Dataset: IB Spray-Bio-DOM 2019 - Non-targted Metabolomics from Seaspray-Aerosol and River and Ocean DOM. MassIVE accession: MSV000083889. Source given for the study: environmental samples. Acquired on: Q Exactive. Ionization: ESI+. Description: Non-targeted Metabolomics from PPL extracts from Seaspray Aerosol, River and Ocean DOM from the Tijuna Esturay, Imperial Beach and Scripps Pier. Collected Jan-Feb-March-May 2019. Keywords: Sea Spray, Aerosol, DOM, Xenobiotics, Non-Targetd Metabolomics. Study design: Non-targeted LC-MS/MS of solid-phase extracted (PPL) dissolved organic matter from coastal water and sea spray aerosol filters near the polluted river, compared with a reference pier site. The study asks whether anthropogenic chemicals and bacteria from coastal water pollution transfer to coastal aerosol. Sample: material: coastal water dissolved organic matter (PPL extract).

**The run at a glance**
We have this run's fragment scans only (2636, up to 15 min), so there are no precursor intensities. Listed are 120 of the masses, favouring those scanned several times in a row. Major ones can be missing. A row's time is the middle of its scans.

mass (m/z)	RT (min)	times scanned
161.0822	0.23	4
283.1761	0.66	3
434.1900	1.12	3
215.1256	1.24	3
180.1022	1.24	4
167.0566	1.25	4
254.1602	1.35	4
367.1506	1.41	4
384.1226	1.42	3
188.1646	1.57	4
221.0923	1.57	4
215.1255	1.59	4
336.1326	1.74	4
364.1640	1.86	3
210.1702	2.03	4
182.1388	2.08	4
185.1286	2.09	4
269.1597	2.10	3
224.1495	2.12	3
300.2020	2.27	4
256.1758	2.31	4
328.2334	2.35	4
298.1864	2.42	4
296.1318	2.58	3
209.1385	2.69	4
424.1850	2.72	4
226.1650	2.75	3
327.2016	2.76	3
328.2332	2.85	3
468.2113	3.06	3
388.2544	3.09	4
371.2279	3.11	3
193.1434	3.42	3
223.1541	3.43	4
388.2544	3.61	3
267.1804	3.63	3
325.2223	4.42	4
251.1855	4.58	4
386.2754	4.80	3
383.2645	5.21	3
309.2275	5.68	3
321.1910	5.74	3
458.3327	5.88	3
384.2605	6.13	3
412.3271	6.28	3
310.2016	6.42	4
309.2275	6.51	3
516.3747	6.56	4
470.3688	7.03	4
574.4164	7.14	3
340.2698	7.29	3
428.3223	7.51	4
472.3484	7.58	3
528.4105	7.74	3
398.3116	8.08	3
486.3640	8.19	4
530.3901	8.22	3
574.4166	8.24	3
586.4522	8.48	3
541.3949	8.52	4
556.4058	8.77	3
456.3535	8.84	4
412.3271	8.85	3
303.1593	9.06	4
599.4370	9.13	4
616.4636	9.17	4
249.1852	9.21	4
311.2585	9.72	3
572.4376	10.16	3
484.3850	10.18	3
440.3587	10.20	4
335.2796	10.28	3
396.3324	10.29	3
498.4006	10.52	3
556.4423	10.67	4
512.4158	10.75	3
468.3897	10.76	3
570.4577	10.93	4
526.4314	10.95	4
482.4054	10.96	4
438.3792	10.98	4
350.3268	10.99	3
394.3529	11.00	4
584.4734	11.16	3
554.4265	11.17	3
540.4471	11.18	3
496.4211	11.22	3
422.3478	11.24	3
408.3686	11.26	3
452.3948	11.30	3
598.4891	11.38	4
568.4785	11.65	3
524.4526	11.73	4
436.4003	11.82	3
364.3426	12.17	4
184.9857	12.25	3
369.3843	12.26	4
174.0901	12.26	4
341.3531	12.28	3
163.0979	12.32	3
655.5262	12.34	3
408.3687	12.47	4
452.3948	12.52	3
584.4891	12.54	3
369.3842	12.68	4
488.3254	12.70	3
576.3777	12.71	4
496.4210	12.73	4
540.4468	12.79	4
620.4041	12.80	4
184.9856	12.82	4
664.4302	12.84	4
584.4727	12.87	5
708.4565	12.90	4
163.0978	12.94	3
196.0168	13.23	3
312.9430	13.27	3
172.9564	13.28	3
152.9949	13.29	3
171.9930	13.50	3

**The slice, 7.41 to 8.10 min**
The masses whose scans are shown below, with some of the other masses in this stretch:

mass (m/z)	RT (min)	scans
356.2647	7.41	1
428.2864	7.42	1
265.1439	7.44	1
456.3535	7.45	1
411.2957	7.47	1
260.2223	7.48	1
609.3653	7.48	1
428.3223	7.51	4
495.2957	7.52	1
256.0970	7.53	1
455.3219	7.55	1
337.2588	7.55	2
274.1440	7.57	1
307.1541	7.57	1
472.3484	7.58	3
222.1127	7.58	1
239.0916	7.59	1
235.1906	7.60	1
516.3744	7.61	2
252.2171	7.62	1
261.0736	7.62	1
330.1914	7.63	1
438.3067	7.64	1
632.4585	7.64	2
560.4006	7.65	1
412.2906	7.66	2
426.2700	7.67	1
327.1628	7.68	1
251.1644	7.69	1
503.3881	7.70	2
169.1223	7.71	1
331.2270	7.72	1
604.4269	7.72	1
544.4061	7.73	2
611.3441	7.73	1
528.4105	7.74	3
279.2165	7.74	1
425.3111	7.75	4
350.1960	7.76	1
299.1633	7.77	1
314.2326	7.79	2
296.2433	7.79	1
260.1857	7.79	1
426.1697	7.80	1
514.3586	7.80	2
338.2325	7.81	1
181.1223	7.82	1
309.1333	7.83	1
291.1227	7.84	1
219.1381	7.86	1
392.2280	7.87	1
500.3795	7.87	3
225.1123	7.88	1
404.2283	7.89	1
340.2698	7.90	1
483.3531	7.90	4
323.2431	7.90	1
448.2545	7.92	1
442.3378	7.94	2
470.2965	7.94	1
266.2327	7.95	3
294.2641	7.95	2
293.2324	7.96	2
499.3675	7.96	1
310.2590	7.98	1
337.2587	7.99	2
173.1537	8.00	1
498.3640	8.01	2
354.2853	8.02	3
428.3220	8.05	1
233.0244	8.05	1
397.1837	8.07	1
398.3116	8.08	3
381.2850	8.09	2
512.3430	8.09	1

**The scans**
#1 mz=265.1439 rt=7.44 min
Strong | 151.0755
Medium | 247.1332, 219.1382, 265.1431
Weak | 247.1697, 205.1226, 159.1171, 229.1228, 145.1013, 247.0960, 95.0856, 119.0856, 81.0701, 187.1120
Likely Gamma-CEHC, Cc1c(O)cc2c(c1C)OC(C)(CCC(=O)O)CC2 or a close isomer (C15H20O4, [M+H]+). (p = 0.73).
Structure candidates for C15H20O4 [M+H]+, most likely first: Gamma-CEHC, Cc1c(O)cc2c(c1C)OC(C)(CCC(=O)O)CC2, p=0.50; Cc1cc(O)c(C)c2c1OC(C)(CCC(=O)O)CC2, p=0.07; Cc1c(O)cc2c(c1C)OC(C)(C(C)C(=O)O)CC2, p=0.04; something else, p=0.39
Annotated peaks: 81.0701 = C6H9+; 95.0856 = C7H11+; 119.0856 = C9H11+; 145.1013 = C11H13+; 151.0755 = C9H11O2+; 159.1171 = C12H15+; 187.1120 = C13H15O+; 205.1226 = C13H17O2+; 219.1382 = C14H19O2+; 229.1228 = C15H17O2+; 247.1332 = C15H19O3+; 265.1431 = C15H21O4+ precursor

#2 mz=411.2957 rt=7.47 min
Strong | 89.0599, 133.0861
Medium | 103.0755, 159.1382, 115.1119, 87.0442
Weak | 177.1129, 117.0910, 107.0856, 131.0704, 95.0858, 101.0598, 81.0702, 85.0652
C20H43O8+; most likely C20H42O8 as [M+H]+. No structure assigned. (p = 0.96). Class: Organooxygen compounds.
Annotated peaks: 81.0702 = C6H9+; 85.0652 = C5H9O+; 87.0442 = C4H7O2+; 89.0599 = C4H9O2+; 95.0858 = C7H11+; 101.0598 = C5H9O2+; 103.0755 = C5H11O2+; 107.0856 = C8H11+; 115.1119 = C7H15O+; 117.0910 = C6H13O2+; 131.0704 = C6H11O3+; 159.1382 = C9H19O2+; 177.1129 = C8H17O4+

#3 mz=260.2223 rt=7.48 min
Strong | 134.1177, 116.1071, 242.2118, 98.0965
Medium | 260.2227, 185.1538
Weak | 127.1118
Tentatively N,N-bis(2-hydroxypropyl)octanamide, CCCCCCCC(=O)N(CC(C)O)CC(C)O (C14H29NO3, [M+H]+). (p = 0.65).
Structure candidates for C14H29NO3 [M+H]+, most likely first: N,N-bis(2-hydroxypropyl)octanamide, CCCCCCCC(=O)N(CC(C)O)CC(C)O, p=0.65; something else, p=0.35
Annotated peaks: 98.0965 = C6H12N+; 116.1071 = C6H14NO+; 127.1118 = C8H15O+; 134.1177 = C6H16NO2+; 185.1538 = C11H21O2+; 242.2118 = C14H28NO2+; 260.2227 = C14H30NO3+ precursor

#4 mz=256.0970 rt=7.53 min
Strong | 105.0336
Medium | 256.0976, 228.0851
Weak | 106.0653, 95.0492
The ion is C15H14NO3+. (p = 1.00).
Annotated peaks: 95.0492 = C6H7O+; 105.0336 = C7H5O+; 106.0653 = C7H8N+; 256.0976 = C15H14NO3+ precursor

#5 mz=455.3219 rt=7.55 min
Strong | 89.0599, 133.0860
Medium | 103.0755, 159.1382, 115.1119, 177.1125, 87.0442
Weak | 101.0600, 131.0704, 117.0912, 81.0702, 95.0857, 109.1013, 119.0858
The ion is C22H47O9+. (p = 1.00). Class: Organooxygen compounds.
Annotated peaks: 81.0702 = C6H9+; 87.0442 = C4H7O2+; 89.0599 = C4H9O2+; 95.0857 = C7H11+; 101.0600 = C5H9O2+; 103.0755 = C5H11O2+; 109.1013 = C8H13+; 115.1119 = C7H15O+; 117.0912 = C6H13O2+; 119.0858 = C9H11+; 131.0704 = C6H11O3+; 159.1382 = C9H19O2+; 177.1125 = C8H17O4+

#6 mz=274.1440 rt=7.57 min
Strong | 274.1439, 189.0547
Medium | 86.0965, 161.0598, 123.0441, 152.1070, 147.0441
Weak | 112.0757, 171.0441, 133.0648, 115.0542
[M+H]+ of C16H19NO3; a weak lead is O=C(C=CC=Cc1ccc(O)c(O)c1)N1CCCCC1 or something close to it. (p = 0.51).
Structure candidates for C16H19NO3 [M+H]+, most likely first: O=C(C=CC=Cc1ccc(O)c(O)c1)N1CCCCC1, p=0.37; O=C(C=CC=Cc1cccc(O)c1O)N1CCCCC1 (in silico), p=0.03; something else, p=0.60
Annotated peaks: 86.0965 = C5H12N+; 112.0757 = C6H10NO+; 115.0542 = C9H7+; 123.0441 = C7H7O2+; 133.0648 = C9H9O+; 147.0441 = C9H7O2+; 152.1070 = C9H14NO+; 161.0598 = C10H9O2+; 171.0441 = C11H7O2+; 189.0547 = C11H9O3+; 274.1439 = C16H20NO3+ precursor

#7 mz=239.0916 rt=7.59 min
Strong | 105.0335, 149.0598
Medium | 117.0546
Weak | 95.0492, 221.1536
C12H15O5+; most likely C12H14O5 as [M+H]+. No structure assigned. (p = 0.99). Class: Benzene and substituted derivatives.
Annotated peaks: 95.0492 = C6H7O+; 105.0335 = C7H5O+; 117.0546 = C5H9O3+; 149.0598 = C9H9O2+

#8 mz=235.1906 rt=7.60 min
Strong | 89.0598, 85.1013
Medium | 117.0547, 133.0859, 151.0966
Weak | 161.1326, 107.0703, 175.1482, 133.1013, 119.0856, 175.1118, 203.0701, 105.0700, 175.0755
C12H27O4+; most likely C12H26O4 as [M+H]+. No structure assigned. (p = 0.99).
Structure candidates for C12H26O4 [M+H]+, most likely first: 2-[2-(2-hexoxyethoxy)ethoxy]ethanol, CCCCCCOCCOCCOCCO, p=0.24; something else, p=0.76
Annotated peaks: 85.1013 = C6H13+; 89.0598 = C4H9O2+; 105.0700 = C8H9+; 107.0703 = C4H11O3+; 117.0547 = C5H9O3+; 119.0856 = C9H11+; 151.0966 = C6H15O4+

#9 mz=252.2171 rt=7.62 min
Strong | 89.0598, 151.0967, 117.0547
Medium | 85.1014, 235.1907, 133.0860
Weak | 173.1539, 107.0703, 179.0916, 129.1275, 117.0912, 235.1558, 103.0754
Elutes with scan 8, and the two masses fit one molecule, C12H26O4, as [M+H]+ there and [M+NH4]+ here. That would make the ion C12H30NO4+.
Annotated peaks: 85.1014 = C6H13+; 89.0598 = C4H9O2+; 103.0754 = C5H11O2+; 107.0703 = C4H11O3+; 117.0547 = C5H9O3+; 117.0912 = C6H13O2+; 129.1275 = C8H17O+; 151.0967 = C6H15O4+; 173.1539 = C10H21O2+; 235.1907 = C12H27O4+

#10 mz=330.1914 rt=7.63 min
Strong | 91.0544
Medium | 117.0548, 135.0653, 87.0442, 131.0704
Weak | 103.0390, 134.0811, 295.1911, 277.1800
C16H28NO6+; most likely C16H24O6 as [M+NH4]+. No structure assigned. (p = 0.95).
Structure candidates for C16H24O6 [M+NH4]+, most likely first: methyl 2-[2-[2-(2-phenylmethoxyethoxy)ethoxy]ethoxy]acetate, COC(=O)COCCOCCOCCOCc1ccccc1, p=0.22; 3-[2-[2-(2-phenylmethoxyethoxy)ethoxy]ethoxy]propanoic acid, O=C(O)CCOCCOCCOCCOCc1ccccc1, p=0.11; benzyl 3-[2-[2-(2-hydroxyethoxy)ethoxy]ethoxy]propanoate, O=C(CCOCCOCCOCCO)OCc1ccccc1, p=0.07; something else, p=0.60
Annotated peaks: 87.0442 = C4H7O2+; 91.0544 = C7H7+; 103.0390 = C4H7O3+; 117.0548 = C5H9O3+; 131.0704 = C6H11O3+; 135.0653 = C5H11O4+

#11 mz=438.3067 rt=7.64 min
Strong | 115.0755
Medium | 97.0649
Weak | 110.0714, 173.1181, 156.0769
Best ion formula, uncertain: C21H44NO8+. This ion alone may not settle the call. (p = 0.86).
Annotated peaks: 97.0649 = C6H9O+; 115.0755 = C6H11O2+; 173.1181 = C9H17O3+

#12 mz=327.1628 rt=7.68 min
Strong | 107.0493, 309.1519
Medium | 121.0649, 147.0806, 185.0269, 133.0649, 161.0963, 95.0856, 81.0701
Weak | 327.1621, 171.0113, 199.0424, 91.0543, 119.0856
Best ion formula, uncertain: C17H27O4S+. (p = 0.76).
Annotated peaks: 81.0701 = C6H9+; 91.0543 = C7H7+; 95.0856 = C7H11+; 107.0493 = C7H7O+; 119.0856 = C9H11+; 121.0649 = C8H9O+; 133.0649 = C9H9O+; 147.0806 = C10H11O+; 161.0963 = C11H13O+; 171.0113 = C7H7O3S+; 185.0269 = C8H9O3S+; 199.0424 = C9H11O3S+; 309.1519 = C17H25O3S+; 327.1621 = C17H27O4S+ precursor

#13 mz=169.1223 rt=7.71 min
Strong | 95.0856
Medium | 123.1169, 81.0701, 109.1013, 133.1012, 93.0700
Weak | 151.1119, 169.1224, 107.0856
C10H17O2+; most likely C10H16O2 as [M+H]+. No structure assigned. (p = 0.99).
Structure candidates for C10H16O2 [M+H]+, most likely first: 3,6-dimethyl-octahydro-1-benzofuran-2-one, CC1CCC2C(C1)OC(=O)C2C, p=0.25; Iridomyrmecin, CC1CCC2C(C)C(=O)OCC12, p=0.13; 2-[(1R)-4-methylcyclohex-3-en-1-yl]propanoic acid, CC1=CCC(C(C)C(=O)O)CC1, p=0.03; CC(C)=CCC1CC(C)C(=O)O1 (in silico), p=0.03; something else, p=0.56
Annotated peaks: 81.0701 = C6H9+; 93.0700 = C7H9+; 95.0856 = C7H11+; 107.0856 = C8H11+; 109.1013 = C8H13+; 123.1169 = C9H15+; 151.1119 = C10H15O+; 169.1224 = C10H17O2+ precursor

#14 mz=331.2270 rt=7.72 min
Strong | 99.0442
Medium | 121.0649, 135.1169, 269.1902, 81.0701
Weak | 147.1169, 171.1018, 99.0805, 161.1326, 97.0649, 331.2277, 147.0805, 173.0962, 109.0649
The ion is C21H31O3+. (p = 1.00). Class: Steroids and steroid derivatives.
Annotated peaks: 81.0701 = C6H9+; 97.0649 = C6H9O+; 99.0442 = C5H7O2+; 99.0805 = C6H11O+; 109.0649 = C7H9O+; 121.0649 = C8H9O+; 135.1169 = C10H15+; 147.0805 = C10H11O+; 147.1169 = C11H15+; 161.1326 = C12H17+; 171.1018 = C9H15O3+; 173.0962 = C12H13O+; 269.1902 = C19H25O+; 331.2277 = C21H31O3+ precursor

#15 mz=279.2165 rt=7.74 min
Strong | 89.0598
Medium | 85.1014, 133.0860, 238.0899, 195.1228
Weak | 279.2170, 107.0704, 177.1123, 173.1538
Level 3: related to the [M+H]+ ion of Tetraethyleneglycol monobutyl ether, CCCCOCCOCCOCCOCCO, with +C2H4 (+28.0313 Da). 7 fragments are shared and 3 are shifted. Formula C14H30O5, [M+H]+. The scaffold is a hypothesis.
Annotated peaks: 85.1014 = C6H13+; 89.0598 = C4H9O2+; 107.0704 = C4H11O3+; 173.1538 = C10H21O2+; 177.1123 = C8H17O4+; 195.1228 = C8H19O5+; 279.2170 = C14H31O5+ precursor

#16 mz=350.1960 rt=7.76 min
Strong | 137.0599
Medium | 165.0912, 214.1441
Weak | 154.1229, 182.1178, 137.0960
C19H28NO5+; most likely C19H27NO5 as [M+H]+. No structure assigned. (p = 0.95).
Structure candidates for C19H27NO5 [M+H]+, most likely first: COC(=O)C(C)C=CCCCCC(=O)NCc1ccc(O)c(OC)c1 (in silico), p=0.08; COC(=O)CCCCCCC=CC(=O)NCc1ccc(O)c(OC)c1 (in silico), p=0.03; something else, p=0.89
Annotated peaks: 137.0599 = C8H9O2+; 137.0960 = C9H13O+; 154.1229 = C9H16NO+; 165.0912 = C10H13O2+; 182.1178 = C10H16NO2+; 214.1441 = C11H20NO3+

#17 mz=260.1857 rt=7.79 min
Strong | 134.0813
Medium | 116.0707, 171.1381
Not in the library, but it fragments like Ser-C8:0 (CCCCCCCC(=O)NC(CO)C(=O)O) offset by +28.0313 = +C2H4. 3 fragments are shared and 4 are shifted. So [M+H]+ of C13H25NO4. The scaffold is a hypothesis.
Annotated peaks: 116.0707 = C5H10NO2+; 134.0813 = C5H12NO3+

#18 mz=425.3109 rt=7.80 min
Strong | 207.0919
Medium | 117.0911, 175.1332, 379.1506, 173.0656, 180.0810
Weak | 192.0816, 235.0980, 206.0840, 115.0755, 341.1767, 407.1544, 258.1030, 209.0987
The ion is C21H45O8+. This scan alone may not settle the call. Some main peaks are unassigned, so the spectrum may be mixed.

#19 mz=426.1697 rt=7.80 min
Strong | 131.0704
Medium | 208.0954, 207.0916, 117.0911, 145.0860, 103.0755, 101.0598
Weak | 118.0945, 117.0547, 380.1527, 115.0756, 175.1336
Small ions: 145.0860 C7H13O3+, 131.0704 C6H11O3+, 117.0911 C6H13O2+, 117.0547 C5H9O3+, 103.0755 C5H11O2+, 101.0598 C5H9O2+. No confident formula. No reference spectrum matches.

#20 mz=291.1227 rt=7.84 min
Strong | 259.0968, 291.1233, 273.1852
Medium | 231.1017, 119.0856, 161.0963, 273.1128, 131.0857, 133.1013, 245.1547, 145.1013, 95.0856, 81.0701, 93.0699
The ion is C16H19O5+. (p = 0.99).
Annotated peaks: 81.0701 = C6H9+; 93.0699 = C7H9+; 95.0856 = C7H11+; 119.0856 = C9H11+; 131.0857 = C10H11+; 145.1013 = C11H13+; 161.0963 = C11H13O+; 231.1017 = C14H15O3+; 259.0968 = C15H15O4+; 273.1128 = C16H17O4+; 291.1233 = C16H19O5+ precursor

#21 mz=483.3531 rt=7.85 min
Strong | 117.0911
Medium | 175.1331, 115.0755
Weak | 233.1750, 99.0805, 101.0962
Tentatively PPG (8), CC(O)COC(C)COC(C)COC(C)COC(C)COC(C)COC(C)COC(C)CO (C24H50O9, [M+H]+). (p = 0.63). Class: Organooxygen compounds.
Structure candidates for C24H50O9 [M+H]+, most likely first: PPG (8), CC(O)COC(C)COC(C)COC(C)COC(C)COC(C)COC(C)COC(C)CO, p=0.63; CC(O)COC(C)COC(C)COC(C)COCC(C)OCC(C)OCC(C)OCC(C)O, p=0.06; OCCCOCCCOCCCOCCCOCCCOCCCOCCCOCCCO, p=0.06; something else, p=0.25
Annotated peaks: 99.0805 = C6H11O+; 101.0962 = C6H13O+; 115.0755 = C6H11O2+; 117.0911 = C6H13O2+; 175.1331 = C9H19O3+; 233.1750 = C12H25O4+

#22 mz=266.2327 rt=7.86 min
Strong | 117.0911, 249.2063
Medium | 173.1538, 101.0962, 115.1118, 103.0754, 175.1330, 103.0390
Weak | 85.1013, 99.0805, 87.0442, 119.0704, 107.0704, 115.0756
C13H32NO4+; most likely C13H28O4 as [M+NH4]+. No structure assigned. (p = 0.98).
Structure candidates for C13H28O4 [M+NH4]+, most likely first: 3-[3-(3-butoxypropoxy)propoxy]propan-1-ol, CCCCOCCCOCCCOCCCO, p=0.23; Tri(propylene glycol) butyl ether, CCCCOCC(C)OCC(C)OCC(C)O, p=0.05; something else, p=0.72
Annotated peaks: 85.1013 = C6H13+; 87.0442 = C4H7O2+; 99.0805 = C6H11O+; 101.0962 = C6H13O+; 103.0390 = C4H7O3+; 103.0754 = C5H11O2+; 107.0704 = C4H11O3+; 115.0756 = C6H11O2+; 115.1118 = C7H15O+; 117.0911 = C6H13O2+; 119.0704 = C5H11O3+; 173.1538 = C10H21O2+; 249.2063 = C13H29O4+

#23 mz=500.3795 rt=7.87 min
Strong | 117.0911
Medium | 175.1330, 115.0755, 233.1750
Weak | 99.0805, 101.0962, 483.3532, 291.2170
[M+NH4]+ of C24H50O9, probably PPG (8), CC(O)COC(C)COC(C)COC(C)COC(C)COC(C)COC(C)COC(C)CO. (p = 0.77).
Structure candidates for C24H50O9 [M+NH4]+, most likely first: PPG (8), CC(O)COC(C)COC(C)COC(C)COC(C)COC(C)COC(C)COC(C)CO, p=0.77; OCCCOCCCOCCCOCCCOCCCOCCCOCCCOCCCO, p=0.05; CC(O)COC(C)COC(C)COC(C)COCC(C)OCC(C)OCC(C)OCC(C)O, p=0.04; something else, p=0.14
Annotated peaks: 99.0805 = C6H11O+; 101.0962 = C6H13O+; 115.0755 = C6H11O2+; 117.0911 = C6H13O2+; 175.1330 = C9H19O3+; 233.1750 = C12H25O4+; 483.3532 = C24H51O9+

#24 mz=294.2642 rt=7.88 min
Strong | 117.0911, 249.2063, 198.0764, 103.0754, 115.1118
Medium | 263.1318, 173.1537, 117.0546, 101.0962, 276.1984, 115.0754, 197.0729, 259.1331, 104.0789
C15H36NO4+; most likely C15H32O4 as [M+NH4]+. No structure assigned. This scan alone may not settle the call. (p = 0.83).
Annotated peaks: 101.0962 = C6H13O+; 103.0754 = C5H11O2+; 115.0754 = C6H11O2+; 115.1118 = C7H15O+; 117.0546 = C5H9O3+; 117.0911 = C6H13O2+; 249.2063 = C13H29O4+

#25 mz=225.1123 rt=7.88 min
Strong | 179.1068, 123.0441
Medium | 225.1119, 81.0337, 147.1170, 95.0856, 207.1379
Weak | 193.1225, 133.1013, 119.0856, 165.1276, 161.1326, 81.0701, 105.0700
C12H17O4+; most likely C12H16O4 as [M+H]+. No structure assigned. (p = 0.97).
Annotated peaks: 81.0337 = C5H5O+; 81.0701 = C6H9+; 95.0856 = C7H11+; 105.0700 = C8H9+; 119.0856 = C9H11+; 123.0441 = C7H7O2+; 147.1170 = C11H15+; 179.1068 = C11H15O2+; 225.1119 = C12H17O4+ precursor

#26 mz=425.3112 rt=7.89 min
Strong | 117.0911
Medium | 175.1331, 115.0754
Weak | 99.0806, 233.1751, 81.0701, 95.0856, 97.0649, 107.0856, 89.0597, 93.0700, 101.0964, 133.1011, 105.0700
Likely PPG (7), CC(O)COC(C)COC(C)COC(C)COC(C)COC(C)COC(C)CO or a close isomer (C21H44O8, [M+H]+). (p = 0.75).
Structure candidates for C21H44O8 [M+H]+, most likely first: PPG (7), CC(O)COC(C)COC(C)COC(C)COC(C)COC(C)COC(C)CO, p=0.33; OCCCOCCCOCCCOCCCOCCCOCCCOCCCO, p=0.05; CC(O)COCC(C)OCC(C)OCC(C)OCC(C)OCC(C)OCC(C)O, p=0.04; something else, p=0.58
Annotated peaks: 81.0701 = C6H9+; 89.0597 = C4H9O2+; 93.0700 = C7H9+; 95.0856 = C7H11+; 97.0649 = C6H9O+; 99.0806 = C6H11O+; 101.0964 = C6H13O+; 105.0700 = C8H9+; 107.0856 = C8H11+; 115.0754 = C6H11O2+; 117.0911 = C6H13O2+; 175.1331 = C9H19O3+; 233.1751 = C12H25O4+

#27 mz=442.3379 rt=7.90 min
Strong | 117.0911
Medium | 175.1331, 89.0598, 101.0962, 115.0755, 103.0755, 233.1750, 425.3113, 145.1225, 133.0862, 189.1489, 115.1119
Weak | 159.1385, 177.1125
[M+NH4]+ of C21H44O8; a weak lead is PPG (7), CC(O)COC(C)COC(C)COC(C)COC(C)COC(C)COC(C)CO or something close to it. (p = 0.57).
Structure candidates for C21H44O8 [M+NH4]+, most likely first: PPG (7), CC(O)COC(C)COC(C)COC(C)COC(C)COC(C)COC(C)CO, p=0.43; something else, p=0.57
Annotated peaks: 89.0598 = C4H9O2+; 101.0962 = C6H13O+; 103.0755 = C5H11O2+; 115.0755 = C6H11O2+; 115.1119 = C7H15O+; 117.0911 = C6H13O2+; 145.1225 = C8H17O2+; 159.1385 = C9H19O2+; 175.1331 = C9H19O3+; 177.1125 = C8H17O4+; 189.1489 = C10H21O3+; 233.1750 = C12H25O4+; 425.3113 = C21H45O8+

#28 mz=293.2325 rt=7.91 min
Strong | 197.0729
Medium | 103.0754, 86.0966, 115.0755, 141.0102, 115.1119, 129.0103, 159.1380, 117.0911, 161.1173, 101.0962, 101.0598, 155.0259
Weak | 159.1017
Small ions: 161.1173 C8H17O3+, 159.1380 C9H19O2+, 117.0911 C6H13O2+, 115.1119 C7H15O+, 103.0754 C5H11O2+, 101.0962 C6H13O+, 86.0966 C5H12N+. No confident formula. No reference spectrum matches.

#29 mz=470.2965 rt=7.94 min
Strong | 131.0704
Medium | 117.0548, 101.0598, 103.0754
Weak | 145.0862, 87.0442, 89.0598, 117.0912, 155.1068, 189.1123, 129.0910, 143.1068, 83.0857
Best ion formula, uncertain: C21H44NO10+. This ion alone may not settle the call. (p = 0.61).
Annotated peaks: 83.0857 = C6H11+; 87.0442 = C4H7O2+; 89.0598 = C4H9O2+; 101.0598 = C5H9O2+; 103.0754 = C5H11O2+; 117.0548 = C5H9O3+; 117.0912 = C6H13O2+; 129.0910 = C7H13O2+; 131.0704 = C6H11O3+; 143.1068 = C8H15O2+; 145.0862 = C7H13O3+; 155.1068 = C9H15O2+; 189.1123 = C9H17O4+

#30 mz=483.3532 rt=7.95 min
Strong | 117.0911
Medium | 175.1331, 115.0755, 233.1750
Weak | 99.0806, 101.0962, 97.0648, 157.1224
Tentatively PPG (8), CC(O)COC(C)COC(C)COC(C)COC(C)COC(C)COC(C)COC(C)CO (C24H50O9, [M+H]+). (p = 0.63). Class: Organooxygen compounds.
Structure candidates for C24H50O9 [M+H]+, most likely first: PPG (8), CC(O)COC(C)COC(C)COC(C)COC(C)COC(C)COC(C)COC(C)CO, p=0.63; CC(O)COC(C)COC(C)COC(C)COCC(C)OCC(C)OCC(C)OCC(C)O, p=0.06; OCCCOCCCOCCCOCCCOCCCOCCCOCCCOCCCO, p=0.06; something else, p=0.25
Annotated peaks: 97.0648 = C6H9O+; 99.0806 = C6H11O+; 101.0962 = C6H13O+; 115.0755 = C6H11O2+; 117.0911 = C6H13O2+; 157.1224 = C9H17O2+; 175.1331 = C9H19O3+; 233.1750 = C12H25O4+

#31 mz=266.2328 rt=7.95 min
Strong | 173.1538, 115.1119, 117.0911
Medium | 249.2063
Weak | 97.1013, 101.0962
[M+NH4]+ of C13H28O4, probably Tri(propylene glycol) butyl ether, CCCCOCC(C)OCC(C)OCC(C)O. (p = 0.71). Class: Organooxygen compounds.
Structure candidates for C13H28O4 [M+NH4]+, most likely first: Tri(propylene glycol) butyl ether, CCCCOCC(C)OCC(C)OCC(C)O, p=0.71; 3-[3-(3-butoxypropoxy)propoxy]propan-1-ol, CCCCOCCCOCCCOCCCO, p=0.08; something else, p=0.21
Annotated peaks: 97.1013 = C7H13+; 101.0962 = C6H13O+; 115.1119 = C7H15O+ from *C(C)COCCCC; 117.0911 = C6H13O2+ from *CC(C)OCC(C)O; 173.1538 = C10H21O2+ from *C(C)COC(C)COCCCC; 249.2063 = C13H29O4+

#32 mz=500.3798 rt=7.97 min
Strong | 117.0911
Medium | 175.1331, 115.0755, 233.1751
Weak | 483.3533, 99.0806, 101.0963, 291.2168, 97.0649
[M+NH4]+ of C24H50O9, probably PPG (8), CC(O)COC(C)COC(C)COC(C)COC(C)COC(C)COC(C)COC(C)CO. (p = 0.77).
Structure candidates for C24H50O9 [M+NH4]+, most likely first: PPG (8), CC(O)COC(C)COC(C)COC(C)COC(C)COC(C)COC(C)COC(C)CO, p=0.77; OCCCOCCCOCCCOCCCOCCCOCCCOCCCOCCCO, p=0.05; CC(O)COC(C)COC(C)COC(C)COCC(C)OCC(C)OCC(C)OCC(C)O, p=0.04; something else, p=0.14
Annotated peaks: 97.0649 = C6H9O+; 99.0806 = C6H11O+; 101.0963 = C6H13O+; 115.0755 = C6H11O2+; 117.0911 = C6H13O2+; 175.1331 = C9H19O3+; 233.1751 = C12H25O4+; 483.3533 = C24H51O9+

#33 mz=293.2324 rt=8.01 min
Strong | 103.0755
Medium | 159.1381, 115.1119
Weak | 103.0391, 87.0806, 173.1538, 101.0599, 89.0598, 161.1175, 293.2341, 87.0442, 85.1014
C15H33O5+; most likely C15H32O5 as [M+H]+. No structure assigned. (p = 0.97). Class: Organooxygen compounds.
Annotated peaks: 85.1014 = C6H13+; 87.0442 = C4H7O2+; 87.0806 = C5H11O+; 89.0598 = C4H9O2+; 101.0599 = C5H9O2+; 103.0391 = C4H7O3+; 103.0755 = C5H11O2+; 115.1119 = C7H15O+; 159.1381 = C9H19O2+; 161.1175 = C8H17O3+; 173.1538 = C10H21O2+; 293.2341 = C15H33O5+ precursor

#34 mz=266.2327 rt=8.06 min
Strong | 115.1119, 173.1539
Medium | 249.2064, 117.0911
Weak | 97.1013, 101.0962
[M+NH4]+ of C13H28O4, probably Tri(propylene glycol) butyl ether, CCCCOCC(C)OCC(C)OCC(C)O. (p = 0.71).
Structure candidates for C13H28O4 [M+NH4]+, most likely first: Tri(propylene glycol) butyl ether, CCCCOCC(C)OCC(C)OCC(C)O, p=0.71; 3-[3-(3-butoxypropoxy)propoxy]propan-1-ol, CCCCOCCCOCCCOCCCO, p=0.08; something else, p=0.21
Annotated peaks: 97.1013 = C7H13+; 101.0962 = C6H13O+; 115.1119 = C7H15O+ from *C(C)COCCCC; 117.0911 = C6H13O2+ from *CC(C)OCC(C)O; 173.1539 = C10H21O2+ from *C(C)COC(C)COCCCC; 249.2064 = C13H29O4+

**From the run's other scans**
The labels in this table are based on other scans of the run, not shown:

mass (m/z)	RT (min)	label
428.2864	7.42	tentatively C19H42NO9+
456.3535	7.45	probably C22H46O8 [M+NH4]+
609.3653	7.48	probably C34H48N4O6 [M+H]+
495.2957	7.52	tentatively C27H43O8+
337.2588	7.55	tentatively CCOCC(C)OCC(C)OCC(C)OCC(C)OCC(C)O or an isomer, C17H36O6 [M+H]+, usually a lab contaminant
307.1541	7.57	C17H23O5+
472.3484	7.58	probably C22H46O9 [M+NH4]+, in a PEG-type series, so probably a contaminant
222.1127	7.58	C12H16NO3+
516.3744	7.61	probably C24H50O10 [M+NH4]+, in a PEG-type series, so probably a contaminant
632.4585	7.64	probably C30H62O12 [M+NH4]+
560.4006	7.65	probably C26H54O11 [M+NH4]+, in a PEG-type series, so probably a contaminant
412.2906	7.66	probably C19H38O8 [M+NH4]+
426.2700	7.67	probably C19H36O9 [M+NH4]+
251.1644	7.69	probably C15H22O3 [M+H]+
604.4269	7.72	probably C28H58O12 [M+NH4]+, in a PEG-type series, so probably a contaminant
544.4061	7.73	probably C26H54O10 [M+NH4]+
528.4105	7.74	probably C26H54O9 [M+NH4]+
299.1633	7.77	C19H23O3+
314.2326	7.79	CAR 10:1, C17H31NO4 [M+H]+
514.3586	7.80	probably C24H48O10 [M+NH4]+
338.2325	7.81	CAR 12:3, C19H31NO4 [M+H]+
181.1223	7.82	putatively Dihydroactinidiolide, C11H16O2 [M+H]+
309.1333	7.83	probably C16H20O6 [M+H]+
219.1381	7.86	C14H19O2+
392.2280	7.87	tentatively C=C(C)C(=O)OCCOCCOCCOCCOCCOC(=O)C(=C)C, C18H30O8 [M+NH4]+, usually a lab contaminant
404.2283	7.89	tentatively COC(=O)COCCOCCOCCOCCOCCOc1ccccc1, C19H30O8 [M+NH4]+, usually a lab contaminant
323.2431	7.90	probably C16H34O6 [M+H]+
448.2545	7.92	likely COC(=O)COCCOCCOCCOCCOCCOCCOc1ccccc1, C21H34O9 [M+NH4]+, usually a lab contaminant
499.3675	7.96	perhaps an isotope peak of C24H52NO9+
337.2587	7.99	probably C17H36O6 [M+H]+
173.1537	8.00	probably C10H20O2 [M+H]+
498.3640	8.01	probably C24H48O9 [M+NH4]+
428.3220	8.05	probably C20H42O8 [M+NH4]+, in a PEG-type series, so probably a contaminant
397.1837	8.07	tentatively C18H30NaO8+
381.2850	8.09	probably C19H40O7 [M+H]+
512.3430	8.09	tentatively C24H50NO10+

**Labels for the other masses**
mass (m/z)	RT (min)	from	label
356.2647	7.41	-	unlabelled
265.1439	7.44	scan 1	likely Gamma-CEHC or an isomer, C15H20O4 [M+H]+
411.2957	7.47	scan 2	probably C20H42O8 [M+H]+
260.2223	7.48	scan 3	tentatively N,N-bis(2-hydroxypropyl)octanamide, C14H29NO3 [M+H]+, usually a lab contaminant
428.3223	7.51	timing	probably [M+NH4]+ of the molecule that gives 411.2957 (C20H42O8)
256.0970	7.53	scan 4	C15H14NO3+
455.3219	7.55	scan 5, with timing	probably [M+H]+ of the molecule that gives 472.3484 (C22H46O9), in a PEG-type series, so probably a contaminant
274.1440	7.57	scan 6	tentatively O=C(C=CC=Cc1ccc(O)c(O)c1)N1CCCCC1 or an isomer, C16H19NO3 [M+H]+
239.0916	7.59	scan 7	probably C12H14O5 [M+H]+
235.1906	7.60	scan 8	probably C12H26O4 [M+H]+
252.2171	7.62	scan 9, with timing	probably [M+NH4]+ of the molecule that gives 235.1906 (C12H26O4)
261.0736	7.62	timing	probably [M+Na]+ of the molecule that gives 239.0916 (C12H14O5)
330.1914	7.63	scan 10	probably C16H24O6 [M+NH4]+
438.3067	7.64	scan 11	tentatively C21H44NO8+
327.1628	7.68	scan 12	tentatively C17H27O4S+
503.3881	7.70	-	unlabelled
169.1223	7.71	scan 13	probably C10H16O2 [M+H]+
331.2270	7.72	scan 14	C21H31O3+
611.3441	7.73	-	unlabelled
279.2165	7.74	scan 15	probably C14H30O5 [M+H]+
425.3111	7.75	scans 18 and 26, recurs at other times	likely PPG (7) or an isomer, C21H44O8 [M+H]+, usually a lab contaminant (perhaps background, or a peak's tail)
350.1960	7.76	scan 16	probably C19H27NO5 [M+H]+
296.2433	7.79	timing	probably [M+NH4]+ of the molecule that gives 279.2165 (C14H30O5)
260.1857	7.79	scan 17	probably C13H25NO4 [M+H]+
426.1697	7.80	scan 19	unlabelled
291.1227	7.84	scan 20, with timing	probably [M+H-H2O]+ of the molecule that gives 309.1333 (C16H20O6)
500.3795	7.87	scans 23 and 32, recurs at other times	likely PPG (8), C24H50O9 [M+NH4]+, usually a lab contaminant (perhaps background, or a peak's tail)
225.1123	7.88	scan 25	probably C12H16O4 [M+H]+
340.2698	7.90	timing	probably [M+NH4]+ of the molecule that gives 323.2431 (C16H34O6)
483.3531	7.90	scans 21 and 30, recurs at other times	tentatively PPG (8), C24H50O9 [M+H]+, usually a lab contaminant (perhaps background, or a peak's tail)
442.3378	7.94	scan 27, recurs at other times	tentatively PPG (7) or an isomer, C21H44O8 [M+NH4]+, usually a lab contaminant (perhaps background, or a peak's tail)
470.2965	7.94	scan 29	tentatively C21H44NO10+
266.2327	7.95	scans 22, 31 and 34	likely Tri(propylene glycol) butyl ether, C13H28O4 [M+NH4]+, usually a lab contaminant
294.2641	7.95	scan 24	probably C15H32O4 [M+NH4]+
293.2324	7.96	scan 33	probably C15H32O5 [M+H]+
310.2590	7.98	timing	probably [M+NH4]+ of the molecule that gives 293.2324 (C15H32O5)
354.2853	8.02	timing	probably [M+NH4]+ of the molecule that gives 337.2587 (C17H36O6)
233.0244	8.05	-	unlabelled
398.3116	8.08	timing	probably [M+NH4]+ of the molecule that gives 381.2850 (C19H40O7)

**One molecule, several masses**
- At 7.47 min, 2 masses probably come from one molecule, C20H42O8: 411.2957 [M+H]+ and 428.3223 [M+NH4]+.
- At 7.58 min, 2 masses probably come from one molecule, C22H46O9, in a PEG-type series, so probably a contaminant: 472.3484 [M+NH4]+ and 455.3219 [M+H]+.
- At 7.59 min, 2 masses probably come from one molecule, C12H14O5: 239.0916 [M+H]+ and 261.0736 [M+Na]+.
- At 7.60 min, 2 masses probably come from one molecule, C12H26O4: 235.1906 [M+H]+ and 252.2171 [M+NH4]+.
- At 7.74 min, 2 masses probably come from one molecule, C14H30O5: 279.2165 [M+H]+ and 296.2433 [M+NH4]+.
- At 7.83 min, 2 masses probably come from one molecule, C16H20O6: 309.1333 [M+H]+ and 291.1227 [M+H-H2O]+.
- At 7.90 min, 2 masses probably come from one molecule, C16H34O6: 323.2431 [M+H]+ and 340.2698 [M+NH4]+.
- At 7.96 min, 2 masses probably come from one molecule, C15H32O5: 293.2324 [M+H]+ and 310.2590 [M+NH4]+.
- At 7.99 min, 2 masses probably come from one molecule, C17H36O6: 337.2587 [M+H]+ and 354.2853 [M+NH4]+.
- At 8.09 min, 2 masses probably come from one molecule, C19H40O7: 381.2850 [M+H]+ and 398.3116 [M+NH4]+.